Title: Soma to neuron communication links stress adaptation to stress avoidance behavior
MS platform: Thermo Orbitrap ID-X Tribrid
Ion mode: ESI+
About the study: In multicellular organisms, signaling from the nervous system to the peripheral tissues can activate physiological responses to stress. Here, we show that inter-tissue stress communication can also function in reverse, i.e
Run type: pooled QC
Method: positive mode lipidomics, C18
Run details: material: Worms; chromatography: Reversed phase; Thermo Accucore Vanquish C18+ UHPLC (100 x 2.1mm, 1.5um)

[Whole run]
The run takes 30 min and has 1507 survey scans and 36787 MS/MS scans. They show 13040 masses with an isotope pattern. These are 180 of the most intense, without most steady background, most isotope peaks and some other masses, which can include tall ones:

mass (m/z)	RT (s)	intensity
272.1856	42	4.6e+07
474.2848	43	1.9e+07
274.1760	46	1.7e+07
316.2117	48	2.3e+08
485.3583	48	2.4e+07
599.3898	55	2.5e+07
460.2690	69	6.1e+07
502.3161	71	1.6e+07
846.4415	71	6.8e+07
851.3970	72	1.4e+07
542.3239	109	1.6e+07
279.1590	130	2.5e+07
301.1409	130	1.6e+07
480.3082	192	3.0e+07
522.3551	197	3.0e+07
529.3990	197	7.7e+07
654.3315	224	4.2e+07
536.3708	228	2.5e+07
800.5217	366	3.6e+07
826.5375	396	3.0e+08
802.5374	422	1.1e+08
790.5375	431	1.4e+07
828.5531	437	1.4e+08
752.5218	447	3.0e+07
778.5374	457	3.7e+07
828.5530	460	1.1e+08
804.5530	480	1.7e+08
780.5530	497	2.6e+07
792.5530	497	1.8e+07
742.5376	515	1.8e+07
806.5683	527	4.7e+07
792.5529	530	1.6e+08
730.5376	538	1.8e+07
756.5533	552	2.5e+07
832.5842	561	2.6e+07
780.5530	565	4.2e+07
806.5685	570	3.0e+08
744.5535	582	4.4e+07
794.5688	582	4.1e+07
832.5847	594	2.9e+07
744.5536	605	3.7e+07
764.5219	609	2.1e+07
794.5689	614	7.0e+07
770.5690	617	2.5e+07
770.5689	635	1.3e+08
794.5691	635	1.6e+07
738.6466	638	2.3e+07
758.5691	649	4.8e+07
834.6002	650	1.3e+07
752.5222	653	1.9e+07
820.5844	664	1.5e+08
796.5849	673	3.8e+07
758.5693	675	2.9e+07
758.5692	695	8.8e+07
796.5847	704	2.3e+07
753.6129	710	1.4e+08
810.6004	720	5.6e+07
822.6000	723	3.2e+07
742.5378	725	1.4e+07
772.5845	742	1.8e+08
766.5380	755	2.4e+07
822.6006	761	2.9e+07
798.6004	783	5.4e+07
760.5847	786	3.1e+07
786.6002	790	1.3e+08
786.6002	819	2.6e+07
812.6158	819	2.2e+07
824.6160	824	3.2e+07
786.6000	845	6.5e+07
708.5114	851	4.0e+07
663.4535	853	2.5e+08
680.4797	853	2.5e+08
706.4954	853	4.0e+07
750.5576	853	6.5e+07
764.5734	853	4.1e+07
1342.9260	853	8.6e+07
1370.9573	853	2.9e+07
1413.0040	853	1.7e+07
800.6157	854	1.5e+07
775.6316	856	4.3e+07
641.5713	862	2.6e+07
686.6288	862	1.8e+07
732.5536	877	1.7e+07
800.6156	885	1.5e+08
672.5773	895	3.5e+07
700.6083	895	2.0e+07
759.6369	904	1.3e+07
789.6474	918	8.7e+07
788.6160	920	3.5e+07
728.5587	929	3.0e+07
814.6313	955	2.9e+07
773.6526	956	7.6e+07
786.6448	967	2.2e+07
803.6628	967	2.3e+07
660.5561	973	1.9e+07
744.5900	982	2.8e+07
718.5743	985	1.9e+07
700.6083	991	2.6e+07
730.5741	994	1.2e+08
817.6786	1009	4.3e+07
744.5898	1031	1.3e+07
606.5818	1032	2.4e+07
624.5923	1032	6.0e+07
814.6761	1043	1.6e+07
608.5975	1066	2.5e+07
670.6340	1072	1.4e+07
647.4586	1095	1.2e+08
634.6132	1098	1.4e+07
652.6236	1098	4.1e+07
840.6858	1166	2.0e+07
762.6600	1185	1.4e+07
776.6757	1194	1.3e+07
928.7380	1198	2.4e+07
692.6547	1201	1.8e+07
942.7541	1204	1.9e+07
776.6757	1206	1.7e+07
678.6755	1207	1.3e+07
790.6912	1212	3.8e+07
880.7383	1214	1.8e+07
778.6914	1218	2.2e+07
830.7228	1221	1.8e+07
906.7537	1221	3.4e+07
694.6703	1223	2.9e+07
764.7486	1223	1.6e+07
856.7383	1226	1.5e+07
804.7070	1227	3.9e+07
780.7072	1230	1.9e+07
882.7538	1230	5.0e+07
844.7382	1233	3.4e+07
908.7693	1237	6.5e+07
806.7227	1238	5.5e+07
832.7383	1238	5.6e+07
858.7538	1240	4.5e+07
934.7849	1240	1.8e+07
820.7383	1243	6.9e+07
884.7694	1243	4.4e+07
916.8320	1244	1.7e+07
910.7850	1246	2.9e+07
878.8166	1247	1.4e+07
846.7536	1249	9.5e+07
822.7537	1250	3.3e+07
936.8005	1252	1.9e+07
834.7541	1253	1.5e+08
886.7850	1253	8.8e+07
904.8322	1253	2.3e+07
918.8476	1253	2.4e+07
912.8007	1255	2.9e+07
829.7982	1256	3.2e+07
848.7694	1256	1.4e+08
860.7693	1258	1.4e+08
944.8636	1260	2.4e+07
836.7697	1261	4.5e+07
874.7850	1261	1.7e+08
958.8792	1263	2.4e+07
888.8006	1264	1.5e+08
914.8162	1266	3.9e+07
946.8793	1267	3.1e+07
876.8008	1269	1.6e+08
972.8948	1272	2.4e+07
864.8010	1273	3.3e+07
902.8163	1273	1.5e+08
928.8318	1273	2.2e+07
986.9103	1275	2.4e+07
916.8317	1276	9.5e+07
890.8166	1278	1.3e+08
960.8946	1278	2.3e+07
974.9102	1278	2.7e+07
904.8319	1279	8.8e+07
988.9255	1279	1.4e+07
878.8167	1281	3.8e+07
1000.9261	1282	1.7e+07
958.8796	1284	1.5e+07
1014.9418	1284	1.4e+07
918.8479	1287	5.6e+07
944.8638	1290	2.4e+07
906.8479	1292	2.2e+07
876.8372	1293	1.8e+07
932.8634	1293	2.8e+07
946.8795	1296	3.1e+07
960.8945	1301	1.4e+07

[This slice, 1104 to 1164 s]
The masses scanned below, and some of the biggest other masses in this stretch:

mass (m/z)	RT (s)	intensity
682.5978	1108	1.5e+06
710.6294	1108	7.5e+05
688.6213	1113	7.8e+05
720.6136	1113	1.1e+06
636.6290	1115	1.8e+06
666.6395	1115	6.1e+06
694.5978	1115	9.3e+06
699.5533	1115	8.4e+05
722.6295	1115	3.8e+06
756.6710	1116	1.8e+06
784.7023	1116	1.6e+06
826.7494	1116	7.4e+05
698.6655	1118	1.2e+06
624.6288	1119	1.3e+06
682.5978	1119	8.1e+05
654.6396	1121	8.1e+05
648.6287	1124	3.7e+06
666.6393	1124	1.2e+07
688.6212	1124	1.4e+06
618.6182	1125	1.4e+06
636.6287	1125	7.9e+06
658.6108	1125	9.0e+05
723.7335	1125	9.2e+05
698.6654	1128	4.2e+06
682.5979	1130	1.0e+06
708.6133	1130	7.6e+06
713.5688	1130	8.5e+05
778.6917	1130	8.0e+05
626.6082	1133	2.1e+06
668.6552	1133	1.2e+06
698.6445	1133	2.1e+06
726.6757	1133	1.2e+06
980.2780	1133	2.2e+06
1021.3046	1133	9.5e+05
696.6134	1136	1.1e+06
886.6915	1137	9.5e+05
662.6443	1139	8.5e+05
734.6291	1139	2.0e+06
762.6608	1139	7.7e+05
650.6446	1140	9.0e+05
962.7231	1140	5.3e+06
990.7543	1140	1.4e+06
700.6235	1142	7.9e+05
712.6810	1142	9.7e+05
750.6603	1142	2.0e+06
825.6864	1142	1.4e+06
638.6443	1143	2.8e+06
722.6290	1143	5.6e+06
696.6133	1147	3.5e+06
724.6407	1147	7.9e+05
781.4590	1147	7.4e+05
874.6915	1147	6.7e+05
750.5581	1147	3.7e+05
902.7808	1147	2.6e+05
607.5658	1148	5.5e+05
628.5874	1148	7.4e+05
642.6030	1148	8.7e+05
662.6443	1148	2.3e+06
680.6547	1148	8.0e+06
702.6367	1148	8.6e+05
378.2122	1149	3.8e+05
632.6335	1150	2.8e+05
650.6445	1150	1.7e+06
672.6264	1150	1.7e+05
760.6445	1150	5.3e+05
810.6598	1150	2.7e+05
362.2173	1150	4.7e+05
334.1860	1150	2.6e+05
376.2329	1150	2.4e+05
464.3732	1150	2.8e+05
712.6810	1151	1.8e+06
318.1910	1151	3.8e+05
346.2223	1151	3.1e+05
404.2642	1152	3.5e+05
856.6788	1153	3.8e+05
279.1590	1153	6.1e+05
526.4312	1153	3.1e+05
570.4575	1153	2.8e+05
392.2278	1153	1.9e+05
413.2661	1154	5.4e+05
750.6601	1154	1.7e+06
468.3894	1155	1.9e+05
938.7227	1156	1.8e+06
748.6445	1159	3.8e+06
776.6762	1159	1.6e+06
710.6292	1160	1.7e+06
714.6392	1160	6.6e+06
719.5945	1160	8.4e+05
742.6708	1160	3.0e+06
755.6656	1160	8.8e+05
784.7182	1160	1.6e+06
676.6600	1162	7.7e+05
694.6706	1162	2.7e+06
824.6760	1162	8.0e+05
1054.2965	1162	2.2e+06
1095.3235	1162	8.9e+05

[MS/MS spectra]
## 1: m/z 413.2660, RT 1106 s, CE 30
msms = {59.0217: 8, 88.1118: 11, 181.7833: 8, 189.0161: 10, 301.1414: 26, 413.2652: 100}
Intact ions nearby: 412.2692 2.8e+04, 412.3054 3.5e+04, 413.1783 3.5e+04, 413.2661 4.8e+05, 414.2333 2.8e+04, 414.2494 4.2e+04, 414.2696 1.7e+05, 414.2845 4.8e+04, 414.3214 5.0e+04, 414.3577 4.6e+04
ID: [M+Na]+ of C24H38O4; a weak lead is Dioctyl Phthalate, CCCCCCCCOC(=O)c1ccccc1C(=O)OCCCCCCCC or something close to it. A better scan would help confirm this.
Peak assignments:
189.0161 C8H6NaO4+
301.1414 C16H22NaO4+
413.2652 C24H38NaO4+ (precursor)

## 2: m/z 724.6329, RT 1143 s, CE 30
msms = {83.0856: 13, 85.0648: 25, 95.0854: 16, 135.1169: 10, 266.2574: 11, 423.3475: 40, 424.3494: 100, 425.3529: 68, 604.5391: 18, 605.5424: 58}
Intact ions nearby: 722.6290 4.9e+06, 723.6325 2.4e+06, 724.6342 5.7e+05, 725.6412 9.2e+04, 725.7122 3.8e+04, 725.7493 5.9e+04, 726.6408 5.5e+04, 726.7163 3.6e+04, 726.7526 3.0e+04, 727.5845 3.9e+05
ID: Tentative composition C44H84NO6+. What was isolated is the M+2 isotope of that ion.

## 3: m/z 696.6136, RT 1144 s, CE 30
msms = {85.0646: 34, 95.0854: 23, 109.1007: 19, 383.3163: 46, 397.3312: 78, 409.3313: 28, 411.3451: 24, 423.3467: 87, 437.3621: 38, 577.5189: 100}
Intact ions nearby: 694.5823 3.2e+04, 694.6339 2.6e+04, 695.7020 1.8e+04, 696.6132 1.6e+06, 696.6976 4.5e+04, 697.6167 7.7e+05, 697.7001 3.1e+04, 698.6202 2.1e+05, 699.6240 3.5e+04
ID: Tentative composition C42H82NO6+.
Peak assignments:
85.0646 C5H9O+
95.0854 C7H11+
109.1007 C8H13+
397.3312 C24H45O4+
409.3313 C25H45O4+
411.3451 C25H47O4+
423.3467 C26H47O4+
437.3621 C27H49O4+
577.5189 C37H69O4+

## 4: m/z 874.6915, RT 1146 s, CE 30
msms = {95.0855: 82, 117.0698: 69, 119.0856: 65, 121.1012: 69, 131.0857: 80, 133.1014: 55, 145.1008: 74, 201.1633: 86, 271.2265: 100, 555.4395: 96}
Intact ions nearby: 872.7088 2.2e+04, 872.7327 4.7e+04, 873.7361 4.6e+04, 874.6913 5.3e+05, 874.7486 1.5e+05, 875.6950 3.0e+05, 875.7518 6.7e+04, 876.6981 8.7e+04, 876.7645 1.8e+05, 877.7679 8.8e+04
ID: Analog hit: TG 56:10 | [M+NH4]+ | delta -42.0470 | -C3H6. Likely C56H88O6, observed as [M+NH4]+. Most simply C3H6 fewer (shorter chain), position undetermined. Treat the relationship as a lead only.
Peak assignments:
95.0855 C7H11+
117.0698 C9H9+
119.0856 C9H11+
121.1012 C9H13+
131.0857 C10H11+
133.1014 C10H13+
145.1008 C11H13+
201.1633 C15H21+
271.2265 C16H31O3+
555.4395 C36H59O4+

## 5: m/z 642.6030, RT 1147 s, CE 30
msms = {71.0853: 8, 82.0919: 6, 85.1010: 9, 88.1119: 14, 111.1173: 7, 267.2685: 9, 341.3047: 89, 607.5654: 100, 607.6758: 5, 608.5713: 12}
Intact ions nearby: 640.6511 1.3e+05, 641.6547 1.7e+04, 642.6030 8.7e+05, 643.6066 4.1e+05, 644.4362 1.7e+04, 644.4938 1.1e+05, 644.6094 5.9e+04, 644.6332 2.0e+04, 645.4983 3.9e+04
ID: Composition C39H80NO5+; not identified further.
Peak assignments:
71.0853 C5H11+
85.1010 C6H13+
111.1173 C8H15+
267.2685 C18H35O+
341.3047 C21H41O3+
607.5654 C39H75O4+ (H2O + NH3 lost)

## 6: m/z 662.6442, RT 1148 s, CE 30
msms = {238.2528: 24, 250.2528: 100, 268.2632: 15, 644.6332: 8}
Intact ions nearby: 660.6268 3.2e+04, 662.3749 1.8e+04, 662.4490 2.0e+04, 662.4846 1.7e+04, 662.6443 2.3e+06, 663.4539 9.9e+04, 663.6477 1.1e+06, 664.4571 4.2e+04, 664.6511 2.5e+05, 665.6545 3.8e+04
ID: Ion C43H84NO3+, likely [M+H]+ of C43H83NO3; structure open.
Peak assignments:
238.2528 C16H32N+
250.2528 C17H32N+
268.2632 C17H34NO+
644.6332 C43H82NO2+ (H2O lost)

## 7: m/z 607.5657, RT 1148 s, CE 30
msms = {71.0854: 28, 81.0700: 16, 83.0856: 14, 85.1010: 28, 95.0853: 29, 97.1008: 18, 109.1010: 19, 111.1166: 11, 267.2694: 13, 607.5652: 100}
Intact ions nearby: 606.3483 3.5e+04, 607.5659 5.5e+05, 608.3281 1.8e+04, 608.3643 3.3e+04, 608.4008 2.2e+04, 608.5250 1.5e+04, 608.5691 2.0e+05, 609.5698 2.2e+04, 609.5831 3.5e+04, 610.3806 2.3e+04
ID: Elutes with scan 5, which has this ion among its fragments, so it may be a piece broken off in the ion source. From this scan alone: Composition C39H75O4+; not identified further.
Peak assignments:
71.0854 C5H11+
81.0700 C6H9+
83.0856 C6H11+
85.1010 C6H13+
95.0853 C7H11+
97.1008 C7H13+
109.1010 C8H13+
111.1166 C8H15+
607.5652 C39H75O4+ (precursor)

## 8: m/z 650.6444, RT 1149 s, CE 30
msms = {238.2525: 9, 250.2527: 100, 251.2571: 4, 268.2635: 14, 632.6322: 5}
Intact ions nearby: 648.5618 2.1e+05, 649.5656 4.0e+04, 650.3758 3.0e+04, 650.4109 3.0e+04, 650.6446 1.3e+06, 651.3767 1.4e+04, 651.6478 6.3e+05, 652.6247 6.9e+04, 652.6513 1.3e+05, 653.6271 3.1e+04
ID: Composition C42H84NO3+; not identified further. Class: Sphingolipids.
Peak assignments:
238.2525 C16H32N+
250.2527 C17H32N+
268.2635 C17H34NO+
632.6322 C42H82NO2+ (H2O lost)

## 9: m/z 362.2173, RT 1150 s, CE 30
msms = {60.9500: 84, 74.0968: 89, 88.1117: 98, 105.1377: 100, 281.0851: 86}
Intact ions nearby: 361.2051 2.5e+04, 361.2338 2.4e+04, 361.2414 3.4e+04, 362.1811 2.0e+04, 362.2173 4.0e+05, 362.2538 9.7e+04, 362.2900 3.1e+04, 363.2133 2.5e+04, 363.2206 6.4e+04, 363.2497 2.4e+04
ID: Tentative composition C17H32NO7+. A better scan would help confirm this. Much of the strong signal is not assigned to this ion.

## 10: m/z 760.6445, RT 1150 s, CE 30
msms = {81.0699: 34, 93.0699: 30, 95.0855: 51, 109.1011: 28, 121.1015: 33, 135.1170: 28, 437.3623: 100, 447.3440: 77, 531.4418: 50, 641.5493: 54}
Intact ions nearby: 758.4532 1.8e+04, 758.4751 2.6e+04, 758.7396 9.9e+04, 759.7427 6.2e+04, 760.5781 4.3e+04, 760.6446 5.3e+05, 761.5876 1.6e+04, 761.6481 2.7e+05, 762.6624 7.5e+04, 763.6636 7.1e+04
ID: Ion C47H86NO6+, likely [M+NH4]+ of C47H82O6; structure open.
Peak assignments:
81.0699 C6H9+
93.0699 C7H9+
95.0855 C7H11+
109.1011 C8H13+
121.1015 C9H13+
135.1170 C10H15+
437.3623 C27H49O4+
641.5493 C42H73O4+

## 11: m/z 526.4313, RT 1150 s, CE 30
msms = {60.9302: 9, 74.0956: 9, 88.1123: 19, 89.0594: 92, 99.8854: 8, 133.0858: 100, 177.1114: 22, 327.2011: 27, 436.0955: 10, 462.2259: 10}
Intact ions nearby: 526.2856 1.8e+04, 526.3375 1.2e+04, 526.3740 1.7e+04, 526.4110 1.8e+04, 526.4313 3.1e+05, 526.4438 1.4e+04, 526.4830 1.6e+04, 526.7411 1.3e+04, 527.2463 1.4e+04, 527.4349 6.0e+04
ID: Ion C27H60NO8+, likely [M+NH4]+ of C27H56O8; structure open. Class: Organooxygen compounds.
Candidates for C27H56O8 [M+NH4]+, with the chance of each:
CCCCCCCCCCCCCOCCOCCOCCOCCOCCOCCOCCO (0.19)
CCCCCCCCCCCC(C)OCCOCCOCCOCCOCCOCCOCCO (in silico) (0.10)
something else (0.71)
Peak assignments:
327.2011 C14H31O8+

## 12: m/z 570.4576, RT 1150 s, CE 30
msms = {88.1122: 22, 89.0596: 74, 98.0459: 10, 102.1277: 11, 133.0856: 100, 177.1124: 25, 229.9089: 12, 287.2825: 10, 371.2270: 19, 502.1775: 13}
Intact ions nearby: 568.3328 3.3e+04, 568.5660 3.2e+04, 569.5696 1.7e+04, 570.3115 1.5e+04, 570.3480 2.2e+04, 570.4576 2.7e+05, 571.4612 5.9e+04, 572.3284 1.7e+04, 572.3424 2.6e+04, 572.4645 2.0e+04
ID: Composition C29H64NO9+; not identified further.
Peak assignments:
89.0596 C4H9O2+
133.0856 C6H13O3+
177.1124 C8H17O4+
371.2270 C16H35O9+

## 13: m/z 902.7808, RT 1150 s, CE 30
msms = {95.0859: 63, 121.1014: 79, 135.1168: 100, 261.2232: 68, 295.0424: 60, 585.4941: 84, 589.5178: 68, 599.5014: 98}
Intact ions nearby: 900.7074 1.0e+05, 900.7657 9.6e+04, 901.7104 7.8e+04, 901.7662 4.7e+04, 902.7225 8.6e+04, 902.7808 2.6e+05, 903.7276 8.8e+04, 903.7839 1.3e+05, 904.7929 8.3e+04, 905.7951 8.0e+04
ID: Composition C56H104NO7+; not identified further.
Peak assignments:
95.0859 C7H11+
121.1014 C9H13+
135.1168 C10H15+
589.5178 C38H69O4+
599.5014 C39H67O4+

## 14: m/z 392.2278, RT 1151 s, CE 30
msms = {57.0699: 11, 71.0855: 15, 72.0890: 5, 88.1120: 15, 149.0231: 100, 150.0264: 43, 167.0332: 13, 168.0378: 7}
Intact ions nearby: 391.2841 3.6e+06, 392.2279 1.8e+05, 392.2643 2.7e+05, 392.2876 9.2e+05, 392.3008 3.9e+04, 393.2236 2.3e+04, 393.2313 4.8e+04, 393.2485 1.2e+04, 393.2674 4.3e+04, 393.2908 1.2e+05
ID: Tentative composition C18H34NO8+. Another ion of the same compound would help confirm this. The spectrum may be mixed.
Peak assignments:
57.0699 C4H9+
71.0855 C5H11+
88.1120 C5H14N+
149.0231 C8H5O3+
167.0332 C8H7O4+

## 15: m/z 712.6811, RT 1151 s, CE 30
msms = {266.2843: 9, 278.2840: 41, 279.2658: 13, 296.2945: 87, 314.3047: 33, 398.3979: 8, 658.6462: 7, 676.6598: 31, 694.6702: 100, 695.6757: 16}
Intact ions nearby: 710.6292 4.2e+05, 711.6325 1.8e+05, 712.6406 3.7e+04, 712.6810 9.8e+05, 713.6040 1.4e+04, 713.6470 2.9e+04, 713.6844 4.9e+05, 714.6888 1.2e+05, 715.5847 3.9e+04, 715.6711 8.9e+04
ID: Ion C44H90NO5+, likely [M+H]+ of C44H89NO5; structure open.
Peak assignments:
266.2843 C18H36N+
278.2840 C19H36N+
296.2945 C19H38NO+
314.3047 C19H40NO2+
398.3979 C25H52NO2+
676.6598 C44H86NO3+ (2 H2O lost)
694.6702 C44H88NO4+ (H2O lost)

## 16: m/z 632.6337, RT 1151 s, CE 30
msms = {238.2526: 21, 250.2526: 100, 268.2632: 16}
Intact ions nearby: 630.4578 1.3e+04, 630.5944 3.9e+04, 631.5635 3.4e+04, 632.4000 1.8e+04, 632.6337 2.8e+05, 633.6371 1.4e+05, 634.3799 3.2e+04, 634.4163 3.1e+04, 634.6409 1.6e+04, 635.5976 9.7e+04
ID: Composition C42H82NO2+; not identified further.
Peak assignments:
238.2526 C16H32N+
250.2526 C17H32N+
268.2632 C17H34NO+

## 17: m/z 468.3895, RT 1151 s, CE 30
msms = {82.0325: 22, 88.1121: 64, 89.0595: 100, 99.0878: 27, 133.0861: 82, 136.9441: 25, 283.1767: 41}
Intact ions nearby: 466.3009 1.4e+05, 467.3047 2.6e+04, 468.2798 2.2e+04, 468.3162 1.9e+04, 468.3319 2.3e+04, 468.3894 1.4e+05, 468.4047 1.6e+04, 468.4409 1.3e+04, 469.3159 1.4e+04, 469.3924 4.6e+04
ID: Tentative composition C24H54NO7+.

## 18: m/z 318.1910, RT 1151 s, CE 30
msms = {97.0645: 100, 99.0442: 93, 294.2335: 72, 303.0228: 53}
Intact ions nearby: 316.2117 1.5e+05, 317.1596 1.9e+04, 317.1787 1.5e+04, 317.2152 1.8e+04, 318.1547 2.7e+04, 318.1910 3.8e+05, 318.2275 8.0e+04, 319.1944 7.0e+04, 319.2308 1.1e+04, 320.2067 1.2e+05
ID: Tentative composition C15H28NO6+.
Peak assignments:
97.0645 C6H9O+
99.0442 C5H7O2+

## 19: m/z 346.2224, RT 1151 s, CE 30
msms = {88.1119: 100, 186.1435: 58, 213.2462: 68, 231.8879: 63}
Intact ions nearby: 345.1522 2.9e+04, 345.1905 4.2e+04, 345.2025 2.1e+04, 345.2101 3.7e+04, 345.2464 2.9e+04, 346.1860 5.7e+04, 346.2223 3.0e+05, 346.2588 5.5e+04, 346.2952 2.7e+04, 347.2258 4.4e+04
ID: Tentative composition C17H32NO6+. A better scan would help confirm this.

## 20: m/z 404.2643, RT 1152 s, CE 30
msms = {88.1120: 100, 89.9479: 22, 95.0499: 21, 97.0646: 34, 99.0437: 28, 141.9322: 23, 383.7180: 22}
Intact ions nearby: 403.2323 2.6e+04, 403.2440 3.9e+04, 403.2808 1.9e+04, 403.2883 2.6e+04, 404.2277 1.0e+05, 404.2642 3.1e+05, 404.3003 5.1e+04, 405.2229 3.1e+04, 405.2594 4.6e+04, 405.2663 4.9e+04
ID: Tentative composition C20H38NO7+. A better scan would help confirm this.
Peak assignments:
88.1120 C5H14N+
95.0499 C6H7O+
97.0646 C6H9O+
99.0437 C5H7O2+

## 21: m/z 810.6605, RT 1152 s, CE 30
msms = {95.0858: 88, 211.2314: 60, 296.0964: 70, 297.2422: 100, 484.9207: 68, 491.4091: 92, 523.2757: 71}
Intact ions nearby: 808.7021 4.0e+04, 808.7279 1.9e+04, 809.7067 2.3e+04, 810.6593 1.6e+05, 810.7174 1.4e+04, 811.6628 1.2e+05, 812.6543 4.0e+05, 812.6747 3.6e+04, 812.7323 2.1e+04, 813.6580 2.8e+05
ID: Tentative composition C51H88NO6+.
Peak assignments:
95.0858 C7H11+
297.2422 C18H33O3+
491.4091 C31H55O4+

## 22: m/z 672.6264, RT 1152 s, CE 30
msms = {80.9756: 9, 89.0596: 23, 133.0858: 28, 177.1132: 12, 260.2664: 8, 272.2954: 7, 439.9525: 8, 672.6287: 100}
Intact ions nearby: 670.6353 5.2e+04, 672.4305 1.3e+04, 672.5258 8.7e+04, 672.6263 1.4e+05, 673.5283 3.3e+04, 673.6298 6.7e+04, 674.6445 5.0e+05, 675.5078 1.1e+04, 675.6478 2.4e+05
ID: Lipid Cer 42:1;O2 (C42H83NO3, [M+Na]+); chains and positions are not fixed. Another ion of the same compound would help confirm this.

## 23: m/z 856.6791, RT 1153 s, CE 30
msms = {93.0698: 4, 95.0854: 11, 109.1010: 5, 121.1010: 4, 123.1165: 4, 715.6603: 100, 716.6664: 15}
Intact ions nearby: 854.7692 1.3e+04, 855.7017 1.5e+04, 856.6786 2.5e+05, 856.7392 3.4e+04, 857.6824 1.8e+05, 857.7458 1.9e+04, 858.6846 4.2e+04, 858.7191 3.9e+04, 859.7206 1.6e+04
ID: Lipid: PE 44:2 (C49H94NO8P, [M+H]+).
Peak assignments:
93.0698 C7H9+
95.0854 C7H11+
109.1010 C8H13+
121.1010 C9H13+
123.1165 C9H15+
715.6603 C47H87O4+

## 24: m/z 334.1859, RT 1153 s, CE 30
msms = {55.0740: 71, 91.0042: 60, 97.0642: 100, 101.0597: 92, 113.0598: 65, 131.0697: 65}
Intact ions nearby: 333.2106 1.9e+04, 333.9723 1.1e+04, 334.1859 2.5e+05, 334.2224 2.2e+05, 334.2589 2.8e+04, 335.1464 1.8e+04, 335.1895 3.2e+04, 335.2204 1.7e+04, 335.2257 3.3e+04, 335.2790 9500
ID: Composition C15H28NO7+; not identified further. A better scan would help confirm this. The spectrum may be mixed.
Peak assignments:
97.0642 C6H9O+
101.0597 C5H9O2+
113.0598 C6H9O2+
131.0697 C6H11O3+

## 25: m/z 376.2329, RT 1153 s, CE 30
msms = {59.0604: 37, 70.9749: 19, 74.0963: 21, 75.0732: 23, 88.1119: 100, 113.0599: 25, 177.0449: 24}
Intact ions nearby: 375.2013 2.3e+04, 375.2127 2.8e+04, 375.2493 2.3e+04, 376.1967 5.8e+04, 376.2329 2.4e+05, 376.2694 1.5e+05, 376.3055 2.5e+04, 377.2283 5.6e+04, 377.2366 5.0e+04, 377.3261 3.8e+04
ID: Tentative composition C18H34NO7+. A better scan would help confirm this.
Peak assignments:
74.0963 C4H12N+
88.1119 C5H14N+
113.0599 C6H9O2+

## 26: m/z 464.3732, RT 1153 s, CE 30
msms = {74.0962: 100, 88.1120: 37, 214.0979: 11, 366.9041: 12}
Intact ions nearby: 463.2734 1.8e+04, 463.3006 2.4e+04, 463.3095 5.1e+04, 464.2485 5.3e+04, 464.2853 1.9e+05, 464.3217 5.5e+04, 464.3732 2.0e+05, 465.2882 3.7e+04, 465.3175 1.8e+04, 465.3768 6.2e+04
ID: Tentative composition C28H50NO4+. The spectrum may be mixed.
Peak assignments:
74.0962 C4H12N+
88.1120 C5H14N+
214.0979 C14H14O2+•

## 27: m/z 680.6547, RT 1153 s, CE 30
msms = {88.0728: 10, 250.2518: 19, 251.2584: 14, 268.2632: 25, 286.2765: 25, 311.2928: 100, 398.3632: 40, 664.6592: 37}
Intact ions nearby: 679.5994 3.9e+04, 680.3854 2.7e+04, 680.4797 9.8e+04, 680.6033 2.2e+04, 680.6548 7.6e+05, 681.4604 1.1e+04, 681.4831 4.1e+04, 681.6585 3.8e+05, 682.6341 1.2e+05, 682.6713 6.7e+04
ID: Tentative composition C43H86NO4+.

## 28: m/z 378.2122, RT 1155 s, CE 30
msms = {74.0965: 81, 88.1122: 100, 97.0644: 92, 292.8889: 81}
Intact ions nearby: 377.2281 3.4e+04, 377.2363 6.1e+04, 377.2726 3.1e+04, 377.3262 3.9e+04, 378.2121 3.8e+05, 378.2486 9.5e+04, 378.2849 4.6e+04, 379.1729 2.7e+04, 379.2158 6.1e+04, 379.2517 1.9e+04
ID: Composition C17H32NO8+; not identified further. A better scan would help confirm this.
Peak assignments:
97.0644 C6H9O+

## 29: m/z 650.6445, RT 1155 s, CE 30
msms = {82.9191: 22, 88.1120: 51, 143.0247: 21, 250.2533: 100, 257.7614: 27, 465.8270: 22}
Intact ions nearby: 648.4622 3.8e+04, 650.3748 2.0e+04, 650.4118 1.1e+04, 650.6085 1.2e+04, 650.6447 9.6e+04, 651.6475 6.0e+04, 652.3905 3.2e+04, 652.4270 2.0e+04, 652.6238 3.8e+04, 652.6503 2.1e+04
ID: A weak lead: Cer 42:1;O2, C42H83NO3, [M+H]+.
Peak assignments:
88.1120 C5H14N+
250.2533 C17H32N+

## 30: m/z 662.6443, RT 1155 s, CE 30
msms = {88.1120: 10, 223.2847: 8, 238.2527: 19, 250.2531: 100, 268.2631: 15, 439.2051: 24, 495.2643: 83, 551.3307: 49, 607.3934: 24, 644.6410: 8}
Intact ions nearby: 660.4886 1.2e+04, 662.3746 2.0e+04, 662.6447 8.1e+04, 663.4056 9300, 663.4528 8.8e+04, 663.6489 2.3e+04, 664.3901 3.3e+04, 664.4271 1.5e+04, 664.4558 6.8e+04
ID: Comes out with scan 27, and together they fit one molecule, C43H85NO4, as [M+H]+ there and [M+H-H2O]+ here. That would make the ion C43H84NO3+.

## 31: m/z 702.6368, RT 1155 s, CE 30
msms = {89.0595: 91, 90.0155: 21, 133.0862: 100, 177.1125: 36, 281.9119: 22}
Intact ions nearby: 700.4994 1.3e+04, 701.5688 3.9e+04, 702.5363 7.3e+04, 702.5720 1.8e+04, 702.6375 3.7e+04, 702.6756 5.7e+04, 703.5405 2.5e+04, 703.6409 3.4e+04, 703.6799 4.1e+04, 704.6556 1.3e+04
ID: Comes out with scan 27, and together they fit one molecule, C43H85NO4, as [M+H]+ there and [M+Na]+ here. A weak lead: Cer 43:1;O3, C43H85NO4, [M+Na]+. Another ion of the same compound would help confirm this. The spectrum may be mixed.

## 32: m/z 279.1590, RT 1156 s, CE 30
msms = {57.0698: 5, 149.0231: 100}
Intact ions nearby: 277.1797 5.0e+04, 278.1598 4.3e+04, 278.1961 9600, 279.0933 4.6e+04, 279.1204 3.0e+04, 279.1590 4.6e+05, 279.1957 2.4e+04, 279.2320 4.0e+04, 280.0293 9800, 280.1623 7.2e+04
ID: Tentatively MEHP, CCCCC(CC)COC(=O)c1ccccc1C(=O)O (C16H22O4, [M+H]+).
Candidates for C16H22O4 [M+H]+, with the chance of each:
MEHP, CCCCC(CC)COC(=O)c1ccccc1C(=O)O (0.66)
Octyl hydrogen phthalate, CCCCCCCCOC(=O)c1ccccc1C(=O)O (0.04)
something else (0.30)
Peak assignments:
57.0698 C4H9+
149.0231 C8H5O3+

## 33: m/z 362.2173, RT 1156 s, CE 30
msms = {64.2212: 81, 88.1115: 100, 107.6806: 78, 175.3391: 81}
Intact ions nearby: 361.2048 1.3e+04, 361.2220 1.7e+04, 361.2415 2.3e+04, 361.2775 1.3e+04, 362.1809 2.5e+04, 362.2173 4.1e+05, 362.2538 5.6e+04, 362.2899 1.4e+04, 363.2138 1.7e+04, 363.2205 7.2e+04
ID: Tentative composition C17H32NO7+. A better scan would help confirm this. Much of the strong signal is not assigned to this ion.

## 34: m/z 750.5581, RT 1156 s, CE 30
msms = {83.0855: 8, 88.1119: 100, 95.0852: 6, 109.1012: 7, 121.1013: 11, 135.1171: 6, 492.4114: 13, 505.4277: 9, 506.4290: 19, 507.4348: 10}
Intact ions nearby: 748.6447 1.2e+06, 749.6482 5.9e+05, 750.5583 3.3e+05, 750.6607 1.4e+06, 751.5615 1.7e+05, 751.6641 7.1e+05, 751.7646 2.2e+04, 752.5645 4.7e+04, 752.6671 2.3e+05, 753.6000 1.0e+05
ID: Small ions: 121.1013 C9H13+, 109.1012 C8H13+, 95.0852 C7H11+, 88.1119 C5H14N+, 83.0855 C6H11+. The spectrum may be mixed.

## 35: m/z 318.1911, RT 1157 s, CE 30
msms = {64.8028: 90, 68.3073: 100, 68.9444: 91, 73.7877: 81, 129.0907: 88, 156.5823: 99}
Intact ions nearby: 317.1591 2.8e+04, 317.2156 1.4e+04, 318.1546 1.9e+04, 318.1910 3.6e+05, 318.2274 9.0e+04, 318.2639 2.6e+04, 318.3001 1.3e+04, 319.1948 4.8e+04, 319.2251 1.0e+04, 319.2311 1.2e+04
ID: Tentative composition C15H28NO6+. A better scan would help confirm this. Much of the strong signal is not assigned to this ion.

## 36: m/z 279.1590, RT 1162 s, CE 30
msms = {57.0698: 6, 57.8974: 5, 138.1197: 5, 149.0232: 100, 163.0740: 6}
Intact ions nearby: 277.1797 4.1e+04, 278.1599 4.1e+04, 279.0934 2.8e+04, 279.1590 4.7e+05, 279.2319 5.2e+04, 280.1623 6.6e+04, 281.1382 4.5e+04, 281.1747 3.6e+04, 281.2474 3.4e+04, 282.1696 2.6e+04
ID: Ion C16H23O4+, likely [M+H]+ of C16H22O4; structure open.
Candidates for C16H22O4 [M+H]+, with the chance of each:
Dibutyl phthalate, CCCCOC(=O)c1ccccc1C(=O)OCCCC (0.26)
Diisobutyl phthalate, CC(C)COC(=O)c1ccccc1C(=O)OCC(C)C (0.18)
MEHP, CCCCC(CC)COC(=O)c1ccccc1C(=O)O (0.04)
Octyl hydrogen phthalate, CCCCCCCCOC(=O)c1ccccc1C(=O)O (0.04)
something else (0.48)
Peak assignments:
57.0698 C4H9+
149.0232 C8H5O3+

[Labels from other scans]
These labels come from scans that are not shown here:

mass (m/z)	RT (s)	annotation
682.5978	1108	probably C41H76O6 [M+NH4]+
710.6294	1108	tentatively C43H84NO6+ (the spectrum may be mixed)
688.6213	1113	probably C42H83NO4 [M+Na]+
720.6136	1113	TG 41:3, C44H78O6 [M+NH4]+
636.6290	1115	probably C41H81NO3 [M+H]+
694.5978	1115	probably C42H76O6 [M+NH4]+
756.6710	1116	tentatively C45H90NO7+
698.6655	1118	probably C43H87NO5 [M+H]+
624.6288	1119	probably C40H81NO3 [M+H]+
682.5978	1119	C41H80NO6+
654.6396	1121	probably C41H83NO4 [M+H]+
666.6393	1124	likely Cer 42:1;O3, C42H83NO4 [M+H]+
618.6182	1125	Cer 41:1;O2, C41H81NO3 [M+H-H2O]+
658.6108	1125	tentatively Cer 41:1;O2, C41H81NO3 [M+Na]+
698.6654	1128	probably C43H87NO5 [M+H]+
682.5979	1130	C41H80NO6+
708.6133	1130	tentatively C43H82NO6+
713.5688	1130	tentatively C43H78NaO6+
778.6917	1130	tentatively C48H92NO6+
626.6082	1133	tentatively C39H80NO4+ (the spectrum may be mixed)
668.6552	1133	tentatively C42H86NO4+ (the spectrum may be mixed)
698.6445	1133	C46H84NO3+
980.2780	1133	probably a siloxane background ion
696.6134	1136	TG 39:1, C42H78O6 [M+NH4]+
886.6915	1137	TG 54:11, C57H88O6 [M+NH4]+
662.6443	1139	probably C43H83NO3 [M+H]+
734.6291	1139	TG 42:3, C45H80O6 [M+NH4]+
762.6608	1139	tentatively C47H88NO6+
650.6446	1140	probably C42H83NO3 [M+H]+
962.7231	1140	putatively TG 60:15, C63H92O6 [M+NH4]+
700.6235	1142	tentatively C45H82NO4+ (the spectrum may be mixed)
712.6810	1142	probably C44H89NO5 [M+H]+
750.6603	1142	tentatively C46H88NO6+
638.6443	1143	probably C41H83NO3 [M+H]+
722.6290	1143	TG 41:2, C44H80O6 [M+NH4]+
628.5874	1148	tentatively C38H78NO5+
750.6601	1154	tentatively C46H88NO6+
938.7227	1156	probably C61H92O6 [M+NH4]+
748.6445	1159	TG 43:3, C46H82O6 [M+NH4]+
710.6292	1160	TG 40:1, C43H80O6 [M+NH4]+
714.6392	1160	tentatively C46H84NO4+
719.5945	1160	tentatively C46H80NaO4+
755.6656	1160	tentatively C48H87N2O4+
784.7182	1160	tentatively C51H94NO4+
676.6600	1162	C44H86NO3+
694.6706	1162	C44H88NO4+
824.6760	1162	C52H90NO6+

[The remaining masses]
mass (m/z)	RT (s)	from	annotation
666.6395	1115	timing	probably [M+H]+ of the molecule that gives 688.6213 (C42H83NO4)
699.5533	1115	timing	probably [M+Na]+ of the molecule that gives 694.5978 (C42H76O6)
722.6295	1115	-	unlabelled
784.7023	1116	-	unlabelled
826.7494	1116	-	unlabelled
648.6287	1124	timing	probably [M+H-H2O]+ of the molecule that gives 666.6393 (likely Cer 42:1;O3)
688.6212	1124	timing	probably [M+Na]+ of the molecule that gives 666.6393 (likely Cer 42:1;O3)
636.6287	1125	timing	probably [M+H]+ of the molecule that gives 618.6182 (Cer 41:1;O2)
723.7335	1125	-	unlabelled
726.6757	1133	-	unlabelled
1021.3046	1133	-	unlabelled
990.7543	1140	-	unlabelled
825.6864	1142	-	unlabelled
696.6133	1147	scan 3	tentatively C42H82NO6+
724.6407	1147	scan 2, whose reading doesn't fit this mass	unlabelled
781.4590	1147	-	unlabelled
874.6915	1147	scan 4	probably C56H88O6 [M+NH4]+
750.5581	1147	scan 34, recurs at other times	unlabelled (perhaps background, or a peak's tail)
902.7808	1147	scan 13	C56H104NO7+
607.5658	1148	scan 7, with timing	C39H75O4+, probably an in-source fragment of the molecule that gives 642.6030 (C39H80NO5+)
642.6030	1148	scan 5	C39H80NO5+
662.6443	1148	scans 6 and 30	probably C43H83NO3 [M+H]+
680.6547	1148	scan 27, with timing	probably [M+H]+ of the molecule that gives 702.6367 (tentatively Cer 43:1;O3)
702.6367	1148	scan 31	tentatively Cer 43:1;O3, C43H85NO4 [M+Na]+ (the spectrum may be mixed)
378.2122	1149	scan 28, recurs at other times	probably C17H32NO8+ (perhaps background, or a peak's tail)
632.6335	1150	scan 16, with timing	probably [M+H-H2O]+ of the molecule that gives 650.6445 (tentatively Cer 42:1;O2)
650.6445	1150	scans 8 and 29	tentatively Cer 42:1;O2, C42H83NO3 [M+H]+
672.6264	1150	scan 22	likely Cer 42:1;O2, C42H83NO3 [M+Na]+
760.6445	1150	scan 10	probably C47H82O6 [M+NH4]+
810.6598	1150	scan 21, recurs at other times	tentatively C51H88NO6+ (perhaps background, or a peak's tail)
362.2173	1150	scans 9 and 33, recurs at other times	tentatively C17H32NO7+ (the spectrum may be mixed) (perhaps background, or a peak's tail)
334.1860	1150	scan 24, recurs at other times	probably C15H28NO7+ (the spectrum may be mixed) (perhaps background, or a peak's tail)
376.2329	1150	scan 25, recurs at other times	tentatively C18H34NO7+ (perhaps background, or a peak's tail)
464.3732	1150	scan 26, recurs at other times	tentatively C28H50NO4+ (the spectrum may be mixed) (perhaps background, or a peak's tail)
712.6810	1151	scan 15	probably C44H89NO5 [M+H]+
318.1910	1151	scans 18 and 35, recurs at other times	tentatively C15H28NO6+ (perhaps background, or a peak's tail)
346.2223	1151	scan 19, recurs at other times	tentatively C17H32NO6+ (perhaps background, or a peak's tail)
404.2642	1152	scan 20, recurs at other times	tentatively C20H38NO7+ (perhaps background, or a peak's tail)
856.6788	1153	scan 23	PE 44:2, C49H94NO8P [M+H]+
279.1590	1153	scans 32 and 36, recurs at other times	tentatively MEHP, C16H22O4 [M+H]+, usually a lab contaminant (perhaps background, or a peak's tail)
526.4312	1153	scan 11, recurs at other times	probably C27H56O8 [M+NH4]+ (perhaps background, or a peak's tail)
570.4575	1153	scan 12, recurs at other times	C29H64NO9+ (perhaps background, or a peak's tail)
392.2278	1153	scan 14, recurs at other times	tentatively C18H34NO8+ (the spectrum may be mixed) (perhaps background, or a peak's tail)
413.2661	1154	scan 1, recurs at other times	tentatively Dioctyl Phthalate or an isomer, C24H38O4 [M+Na]+, usually a lab contaminant (perhaps background, or a peak's tail)
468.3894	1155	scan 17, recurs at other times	tentatively C24H54NO7+ (perhaps background, or a peak's tail)
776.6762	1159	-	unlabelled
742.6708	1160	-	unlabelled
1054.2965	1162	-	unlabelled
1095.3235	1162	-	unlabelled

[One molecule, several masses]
- At 1113 s, 2 masses probably come from one molecule, C42H83NO4: 688.6213 [M+Na]+ and 666.6395 [M+H]+.
- At 1115 s, 2 masses probably come from one molecule, C42H76O6: 694.5978 [M+NH4]+ and 699.5533 [M+Na]+.
- At 1124 s, 3 masses probably come from one molecule, likely Cer 42:1;O3 (C42H83NO4): 666.6393 [M+H]+, 688.6212 [M+Na]+ and 648.6287 [M+H-H2O]+.
- At 1125 s, 2 masses probably come from one molecule, Cer 41:1;O2 (C41H81NO3): 618.6182 [M+H-H2O]+ and 636.6287 [M+H]+.
- At 1148 s, 2 masses probably come from one molecule, tentatively Cer 43:1;O3 (C43H85NO4): 702.6367 [M+Na]+ and 680.6547 [M+H]+.
- At 1150 s, 2 masses probably come from one molecule, tentatively Cer 42:1;O2 (C42H83NO3): 650.6445 [M+H]+ and 632.6335 [M+H-H2O]+.